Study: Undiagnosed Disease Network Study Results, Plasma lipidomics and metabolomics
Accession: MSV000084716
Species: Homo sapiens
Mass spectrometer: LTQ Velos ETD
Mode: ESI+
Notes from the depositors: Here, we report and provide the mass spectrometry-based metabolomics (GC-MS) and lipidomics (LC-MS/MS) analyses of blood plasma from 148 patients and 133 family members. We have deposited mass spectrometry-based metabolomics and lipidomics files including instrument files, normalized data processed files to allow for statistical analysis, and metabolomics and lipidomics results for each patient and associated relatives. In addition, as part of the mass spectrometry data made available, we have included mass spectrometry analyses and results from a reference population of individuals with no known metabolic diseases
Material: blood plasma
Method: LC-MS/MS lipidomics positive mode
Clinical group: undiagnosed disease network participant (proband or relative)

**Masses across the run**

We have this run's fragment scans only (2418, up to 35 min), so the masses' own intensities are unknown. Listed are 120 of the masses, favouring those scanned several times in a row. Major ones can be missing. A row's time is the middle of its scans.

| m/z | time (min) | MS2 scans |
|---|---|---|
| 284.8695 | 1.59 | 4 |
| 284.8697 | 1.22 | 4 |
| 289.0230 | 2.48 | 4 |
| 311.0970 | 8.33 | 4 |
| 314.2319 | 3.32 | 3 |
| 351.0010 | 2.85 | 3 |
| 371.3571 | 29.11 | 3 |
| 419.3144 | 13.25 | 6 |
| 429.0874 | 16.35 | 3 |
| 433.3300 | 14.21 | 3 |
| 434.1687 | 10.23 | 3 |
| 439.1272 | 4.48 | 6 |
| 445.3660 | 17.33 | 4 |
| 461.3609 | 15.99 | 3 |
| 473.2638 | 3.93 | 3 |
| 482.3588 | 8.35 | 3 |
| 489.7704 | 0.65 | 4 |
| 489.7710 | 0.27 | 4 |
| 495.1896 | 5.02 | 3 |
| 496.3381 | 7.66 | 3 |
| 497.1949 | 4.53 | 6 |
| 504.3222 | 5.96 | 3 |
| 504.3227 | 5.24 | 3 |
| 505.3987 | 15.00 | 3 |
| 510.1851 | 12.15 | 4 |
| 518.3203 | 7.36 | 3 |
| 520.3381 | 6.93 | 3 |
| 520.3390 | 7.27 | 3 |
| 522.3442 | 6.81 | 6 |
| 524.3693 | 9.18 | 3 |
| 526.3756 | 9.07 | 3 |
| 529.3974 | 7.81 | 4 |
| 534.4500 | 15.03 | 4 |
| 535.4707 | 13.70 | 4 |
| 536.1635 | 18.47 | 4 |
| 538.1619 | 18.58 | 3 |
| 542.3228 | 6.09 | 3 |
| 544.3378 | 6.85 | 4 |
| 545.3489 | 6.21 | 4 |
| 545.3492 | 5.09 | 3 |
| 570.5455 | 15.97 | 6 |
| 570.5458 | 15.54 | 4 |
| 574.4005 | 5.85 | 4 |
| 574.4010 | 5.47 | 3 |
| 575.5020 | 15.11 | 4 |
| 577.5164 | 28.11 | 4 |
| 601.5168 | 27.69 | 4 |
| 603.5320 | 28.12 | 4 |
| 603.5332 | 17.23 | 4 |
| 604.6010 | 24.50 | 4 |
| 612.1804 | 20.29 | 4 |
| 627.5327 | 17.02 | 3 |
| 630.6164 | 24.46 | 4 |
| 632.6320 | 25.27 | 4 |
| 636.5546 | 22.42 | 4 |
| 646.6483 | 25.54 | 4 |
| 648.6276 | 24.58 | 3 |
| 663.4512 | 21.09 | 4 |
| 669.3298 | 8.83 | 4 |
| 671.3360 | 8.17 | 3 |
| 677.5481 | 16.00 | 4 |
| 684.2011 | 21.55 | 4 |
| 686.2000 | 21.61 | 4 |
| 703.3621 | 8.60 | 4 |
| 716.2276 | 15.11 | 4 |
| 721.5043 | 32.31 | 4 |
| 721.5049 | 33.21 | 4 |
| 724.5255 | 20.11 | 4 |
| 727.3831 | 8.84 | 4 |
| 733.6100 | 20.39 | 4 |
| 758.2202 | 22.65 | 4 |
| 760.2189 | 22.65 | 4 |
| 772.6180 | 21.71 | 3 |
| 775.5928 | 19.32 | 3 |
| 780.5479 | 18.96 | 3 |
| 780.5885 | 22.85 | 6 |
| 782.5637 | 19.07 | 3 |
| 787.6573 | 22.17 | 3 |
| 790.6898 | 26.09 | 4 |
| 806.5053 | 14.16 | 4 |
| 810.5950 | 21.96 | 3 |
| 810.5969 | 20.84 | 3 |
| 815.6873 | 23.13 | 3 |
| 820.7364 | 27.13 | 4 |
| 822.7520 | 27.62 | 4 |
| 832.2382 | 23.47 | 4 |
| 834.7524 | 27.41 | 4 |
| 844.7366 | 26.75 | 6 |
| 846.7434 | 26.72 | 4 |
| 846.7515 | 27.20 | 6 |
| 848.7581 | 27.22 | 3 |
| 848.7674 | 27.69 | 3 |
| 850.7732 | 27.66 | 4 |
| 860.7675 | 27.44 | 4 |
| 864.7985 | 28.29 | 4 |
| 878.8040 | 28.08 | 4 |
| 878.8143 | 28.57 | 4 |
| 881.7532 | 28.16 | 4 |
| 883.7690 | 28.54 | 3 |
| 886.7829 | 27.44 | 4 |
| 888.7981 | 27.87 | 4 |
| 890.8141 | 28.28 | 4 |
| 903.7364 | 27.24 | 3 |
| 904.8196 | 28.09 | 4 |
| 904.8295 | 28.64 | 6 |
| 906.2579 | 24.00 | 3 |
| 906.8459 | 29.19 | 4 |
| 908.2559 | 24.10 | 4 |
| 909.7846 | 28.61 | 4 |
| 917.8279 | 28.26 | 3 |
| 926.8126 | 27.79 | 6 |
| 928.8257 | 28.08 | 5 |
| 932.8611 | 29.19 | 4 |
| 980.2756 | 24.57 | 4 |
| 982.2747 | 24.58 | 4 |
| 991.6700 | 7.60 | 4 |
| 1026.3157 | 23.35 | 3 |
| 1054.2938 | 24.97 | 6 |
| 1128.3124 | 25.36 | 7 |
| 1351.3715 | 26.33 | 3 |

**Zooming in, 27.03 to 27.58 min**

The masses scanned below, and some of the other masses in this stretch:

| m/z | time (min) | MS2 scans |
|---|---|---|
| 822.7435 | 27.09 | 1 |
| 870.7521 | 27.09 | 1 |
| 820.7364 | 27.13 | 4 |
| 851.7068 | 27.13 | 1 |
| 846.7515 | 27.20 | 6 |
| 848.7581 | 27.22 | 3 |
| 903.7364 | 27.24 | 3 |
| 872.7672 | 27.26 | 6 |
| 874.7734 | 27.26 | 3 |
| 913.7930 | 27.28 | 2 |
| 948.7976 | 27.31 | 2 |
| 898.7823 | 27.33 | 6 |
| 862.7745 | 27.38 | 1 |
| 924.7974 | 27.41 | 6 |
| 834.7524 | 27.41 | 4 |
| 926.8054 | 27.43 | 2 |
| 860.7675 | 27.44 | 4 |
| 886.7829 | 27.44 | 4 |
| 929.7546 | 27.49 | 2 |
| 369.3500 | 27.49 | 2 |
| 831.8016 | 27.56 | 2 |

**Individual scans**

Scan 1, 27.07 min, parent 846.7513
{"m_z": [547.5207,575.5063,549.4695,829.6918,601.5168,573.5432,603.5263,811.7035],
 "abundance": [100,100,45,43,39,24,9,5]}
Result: Tentative composition C53H100NO6+.

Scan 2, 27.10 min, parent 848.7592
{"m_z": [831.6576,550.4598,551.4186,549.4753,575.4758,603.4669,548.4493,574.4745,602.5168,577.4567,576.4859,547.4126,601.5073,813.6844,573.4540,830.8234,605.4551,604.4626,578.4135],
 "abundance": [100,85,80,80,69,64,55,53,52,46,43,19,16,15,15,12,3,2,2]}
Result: Tentative composition C53H100NO6+. The selected precursor is its M+2 isotope peak.

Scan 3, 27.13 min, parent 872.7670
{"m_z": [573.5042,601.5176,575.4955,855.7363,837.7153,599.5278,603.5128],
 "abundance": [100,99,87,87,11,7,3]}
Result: Composition C55H102NO6+; not identified further.

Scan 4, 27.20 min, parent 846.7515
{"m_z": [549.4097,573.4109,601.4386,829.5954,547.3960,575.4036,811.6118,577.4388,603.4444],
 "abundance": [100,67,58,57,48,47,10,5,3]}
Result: Composition C53H100NO6+; not identified further. A better scan would help confirm this. Much of the strong signal is not assigned to this ion.

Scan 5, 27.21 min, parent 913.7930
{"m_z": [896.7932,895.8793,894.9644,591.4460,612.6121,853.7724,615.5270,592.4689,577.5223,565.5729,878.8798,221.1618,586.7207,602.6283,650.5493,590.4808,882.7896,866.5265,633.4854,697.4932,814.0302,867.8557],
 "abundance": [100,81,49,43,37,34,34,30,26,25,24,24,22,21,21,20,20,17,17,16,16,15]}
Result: Composition C57H105N2O6+; not identified further. Another ion of the same compound would help confirm this.

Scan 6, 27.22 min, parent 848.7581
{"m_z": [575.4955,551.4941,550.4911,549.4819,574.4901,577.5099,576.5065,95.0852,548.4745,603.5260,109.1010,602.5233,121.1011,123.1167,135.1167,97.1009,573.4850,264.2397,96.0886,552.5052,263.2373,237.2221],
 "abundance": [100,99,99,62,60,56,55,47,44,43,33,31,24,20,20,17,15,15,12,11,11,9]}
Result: Composition C53H100NO6+; not identified further. The selected precursor is its M+2 isotope peak.

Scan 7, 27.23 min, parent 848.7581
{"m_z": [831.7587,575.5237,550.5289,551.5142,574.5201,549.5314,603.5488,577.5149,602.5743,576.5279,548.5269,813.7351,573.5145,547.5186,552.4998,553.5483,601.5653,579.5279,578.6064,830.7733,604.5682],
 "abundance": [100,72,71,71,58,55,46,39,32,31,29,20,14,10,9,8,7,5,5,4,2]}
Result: Tentative composition C53H100NO6+. The selected precursor is its M+2 isotope peak.

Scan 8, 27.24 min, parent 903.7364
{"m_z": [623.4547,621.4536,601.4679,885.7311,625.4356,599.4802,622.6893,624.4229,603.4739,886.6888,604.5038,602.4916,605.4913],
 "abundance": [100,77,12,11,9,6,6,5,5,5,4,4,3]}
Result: Composition C57H100NaO6+; not identified further. A better scan would help confirm this.

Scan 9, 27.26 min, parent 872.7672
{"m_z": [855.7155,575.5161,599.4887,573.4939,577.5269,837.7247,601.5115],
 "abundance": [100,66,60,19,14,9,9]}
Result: Composition C55H102NO6+; not identified further.

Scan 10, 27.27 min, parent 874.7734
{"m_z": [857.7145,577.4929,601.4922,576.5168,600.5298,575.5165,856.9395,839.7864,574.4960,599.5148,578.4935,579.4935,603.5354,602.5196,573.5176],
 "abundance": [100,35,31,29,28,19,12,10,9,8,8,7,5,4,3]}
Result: Composition C55H102NO6+; not identified further. The selected precursor is its M+2 isotope peak.

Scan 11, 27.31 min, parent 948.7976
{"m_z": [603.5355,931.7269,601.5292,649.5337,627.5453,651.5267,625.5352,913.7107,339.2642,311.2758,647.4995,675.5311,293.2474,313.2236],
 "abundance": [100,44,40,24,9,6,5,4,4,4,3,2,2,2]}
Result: Likely formula C61H102O6 ([M+NH4]+, ion C61H106NO6+).

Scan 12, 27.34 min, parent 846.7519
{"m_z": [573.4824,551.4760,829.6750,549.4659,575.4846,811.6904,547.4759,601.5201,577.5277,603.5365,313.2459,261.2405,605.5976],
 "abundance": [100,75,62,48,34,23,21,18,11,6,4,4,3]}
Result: Composition C53H100NO6+; not identified further. A better scan would help confirm this. Much of the strong signal is not assigned to this ion.

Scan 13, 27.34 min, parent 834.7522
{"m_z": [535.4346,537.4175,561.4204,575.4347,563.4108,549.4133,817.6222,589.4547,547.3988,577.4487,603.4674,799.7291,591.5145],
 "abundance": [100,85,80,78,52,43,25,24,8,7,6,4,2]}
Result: Composition C52H100NO6+; not identified further. A better scan would help confirm this. Much of the strong signal is not assigned to this ion.

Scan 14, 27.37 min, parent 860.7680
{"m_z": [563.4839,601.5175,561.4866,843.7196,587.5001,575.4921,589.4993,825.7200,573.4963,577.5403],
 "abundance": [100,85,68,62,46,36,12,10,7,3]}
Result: Composition C54H102NO6+; not identified further.

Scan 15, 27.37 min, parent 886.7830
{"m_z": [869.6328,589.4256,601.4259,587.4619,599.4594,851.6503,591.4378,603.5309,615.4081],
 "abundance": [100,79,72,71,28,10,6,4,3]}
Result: Tentative composition C56H104NO6+. Much of the strong signal is not assigned to this ion.

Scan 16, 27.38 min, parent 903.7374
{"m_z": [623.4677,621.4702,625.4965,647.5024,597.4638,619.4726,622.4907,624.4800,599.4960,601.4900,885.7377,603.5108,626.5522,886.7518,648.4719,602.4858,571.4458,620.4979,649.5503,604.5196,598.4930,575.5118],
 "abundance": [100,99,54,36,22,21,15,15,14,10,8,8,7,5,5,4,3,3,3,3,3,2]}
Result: Composition C57H100NaO6+; not identified further. A better scan would help confirm this.

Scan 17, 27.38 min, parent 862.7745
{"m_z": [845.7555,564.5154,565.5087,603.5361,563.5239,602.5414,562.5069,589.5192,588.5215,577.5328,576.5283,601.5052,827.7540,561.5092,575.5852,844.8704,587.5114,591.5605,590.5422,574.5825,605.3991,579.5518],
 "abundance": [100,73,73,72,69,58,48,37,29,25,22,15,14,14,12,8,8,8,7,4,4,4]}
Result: Composition C54H102NO6+; not identified further. The selected precursor is its M+2 isotope peak.

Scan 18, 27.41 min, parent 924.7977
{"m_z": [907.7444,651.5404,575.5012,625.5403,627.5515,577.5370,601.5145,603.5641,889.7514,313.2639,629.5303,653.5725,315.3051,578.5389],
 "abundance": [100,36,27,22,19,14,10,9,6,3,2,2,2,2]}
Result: Composition C59H106NO6+; not identified further.

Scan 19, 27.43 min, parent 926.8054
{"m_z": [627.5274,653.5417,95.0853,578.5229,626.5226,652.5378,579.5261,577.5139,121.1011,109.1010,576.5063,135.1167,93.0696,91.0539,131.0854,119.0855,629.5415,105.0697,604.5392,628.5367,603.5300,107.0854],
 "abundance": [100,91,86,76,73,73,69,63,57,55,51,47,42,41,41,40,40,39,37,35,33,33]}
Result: Composition C59H106NO6+; not identified further. The selected precursor is its M+2 isotope peak.

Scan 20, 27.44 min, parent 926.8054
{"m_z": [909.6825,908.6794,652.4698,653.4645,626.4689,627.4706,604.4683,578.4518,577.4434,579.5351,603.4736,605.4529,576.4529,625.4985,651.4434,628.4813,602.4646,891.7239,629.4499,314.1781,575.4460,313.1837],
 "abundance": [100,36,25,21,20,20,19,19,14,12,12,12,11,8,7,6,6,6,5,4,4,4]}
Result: Tentative composition C59H106NO6+. The selected precursor is its M+2 isotope peak.

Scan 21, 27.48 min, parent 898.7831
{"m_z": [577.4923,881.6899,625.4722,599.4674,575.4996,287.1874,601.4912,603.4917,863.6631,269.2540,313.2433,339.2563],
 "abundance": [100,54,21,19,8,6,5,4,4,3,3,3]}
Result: Tentative composition C57H104NO6+. Much of the strong signal is not assigned to this ion.

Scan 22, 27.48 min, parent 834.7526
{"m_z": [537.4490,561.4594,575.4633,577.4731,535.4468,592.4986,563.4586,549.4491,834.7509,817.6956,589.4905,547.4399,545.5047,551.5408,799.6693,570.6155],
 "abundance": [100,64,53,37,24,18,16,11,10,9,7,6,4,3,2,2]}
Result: Composition C52H100NO6+; not identified further. A better scan would help confirm this.

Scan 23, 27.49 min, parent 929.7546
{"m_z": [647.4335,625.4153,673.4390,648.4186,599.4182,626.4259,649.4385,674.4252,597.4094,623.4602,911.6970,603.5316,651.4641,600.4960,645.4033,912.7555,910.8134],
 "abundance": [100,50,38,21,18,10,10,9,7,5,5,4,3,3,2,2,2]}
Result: Composition C59H102NaO6+; not identified further. A better scan would help confirm this.

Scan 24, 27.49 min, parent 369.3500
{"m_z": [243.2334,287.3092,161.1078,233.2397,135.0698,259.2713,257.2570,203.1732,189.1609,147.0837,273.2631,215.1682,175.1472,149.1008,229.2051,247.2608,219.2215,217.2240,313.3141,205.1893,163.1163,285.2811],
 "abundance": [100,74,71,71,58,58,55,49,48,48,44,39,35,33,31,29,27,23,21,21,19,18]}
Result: Composition C27H45+; not identified further. A better scan would help confirm this. Much of the strong signal is not assigned to this ion.

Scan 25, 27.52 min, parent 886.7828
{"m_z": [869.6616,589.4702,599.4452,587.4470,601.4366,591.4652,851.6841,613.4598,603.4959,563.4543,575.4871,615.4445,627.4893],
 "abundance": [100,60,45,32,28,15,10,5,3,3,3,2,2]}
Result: Tentative composition C56H104NO6+. Much of the strong signal is not assigned to this ion.

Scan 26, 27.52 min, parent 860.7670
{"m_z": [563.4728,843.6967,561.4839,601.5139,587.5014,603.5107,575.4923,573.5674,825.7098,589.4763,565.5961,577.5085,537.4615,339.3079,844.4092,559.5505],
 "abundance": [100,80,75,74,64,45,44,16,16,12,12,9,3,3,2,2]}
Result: Composition C54H102NO6+; not identified further.

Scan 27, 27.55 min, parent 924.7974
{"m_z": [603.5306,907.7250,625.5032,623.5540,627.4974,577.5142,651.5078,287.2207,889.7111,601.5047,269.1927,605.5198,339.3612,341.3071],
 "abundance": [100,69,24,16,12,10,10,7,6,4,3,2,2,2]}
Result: Tentative composition C59H106NO6+.

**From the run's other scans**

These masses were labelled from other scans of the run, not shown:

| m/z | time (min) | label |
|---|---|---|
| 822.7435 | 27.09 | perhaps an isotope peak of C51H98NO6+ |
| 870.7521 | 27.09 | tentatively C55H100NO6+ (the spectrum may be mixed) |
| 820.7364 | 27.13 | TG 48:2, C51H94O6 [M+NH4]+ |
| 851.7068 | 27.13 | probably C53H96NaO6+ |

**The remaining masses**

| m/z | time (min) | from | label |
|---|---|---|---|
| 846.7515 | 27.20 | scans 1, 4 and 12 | tentatively C53H100NO6+ |
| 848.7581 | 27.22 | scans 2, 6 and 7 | perhaps an isotope peak of C53H100NO6+ |
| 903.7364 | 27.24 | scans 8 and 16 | probably C57H100NaO6+ |
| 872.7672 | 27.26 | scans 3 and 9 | probably C55H102NO6+ |
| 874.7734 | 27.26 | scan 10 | perhaps an isotope peak of C55H102NO6+ |
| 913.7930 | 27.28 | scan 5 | probably C57H105N2O6+ |
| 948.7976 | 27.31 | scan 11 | probably C61H102O6 [M+NH4]+ |
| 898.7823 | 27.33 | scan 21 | tentatively C57H104NO6+ (the spectrum may be mixed) |
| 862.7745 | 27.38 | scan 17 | perhaps an isotope peak of C54H102NO6+ |
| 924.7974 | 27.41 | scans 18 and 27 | probably C59H106NO6+ |
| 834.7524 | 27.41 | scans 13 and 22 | probably C52H100NO6+ (the spectrum may be mixed) |
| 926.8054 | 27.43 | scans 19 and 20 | perhaps an isotope peak of C59H106NO6+ |
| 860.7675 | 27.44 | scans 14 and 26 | probably C54H102NO6+ |
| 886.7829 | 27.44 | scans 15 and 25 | tentatively C56H104NO6+ (the spectrum may be mixed) |
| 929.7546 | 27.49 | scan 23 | probably C59H102NaO6+ |
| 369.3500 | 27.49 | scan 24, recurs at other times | probably C27H45+ (the spectrum may be mixed) (perhaps background, or a peak's tail) |
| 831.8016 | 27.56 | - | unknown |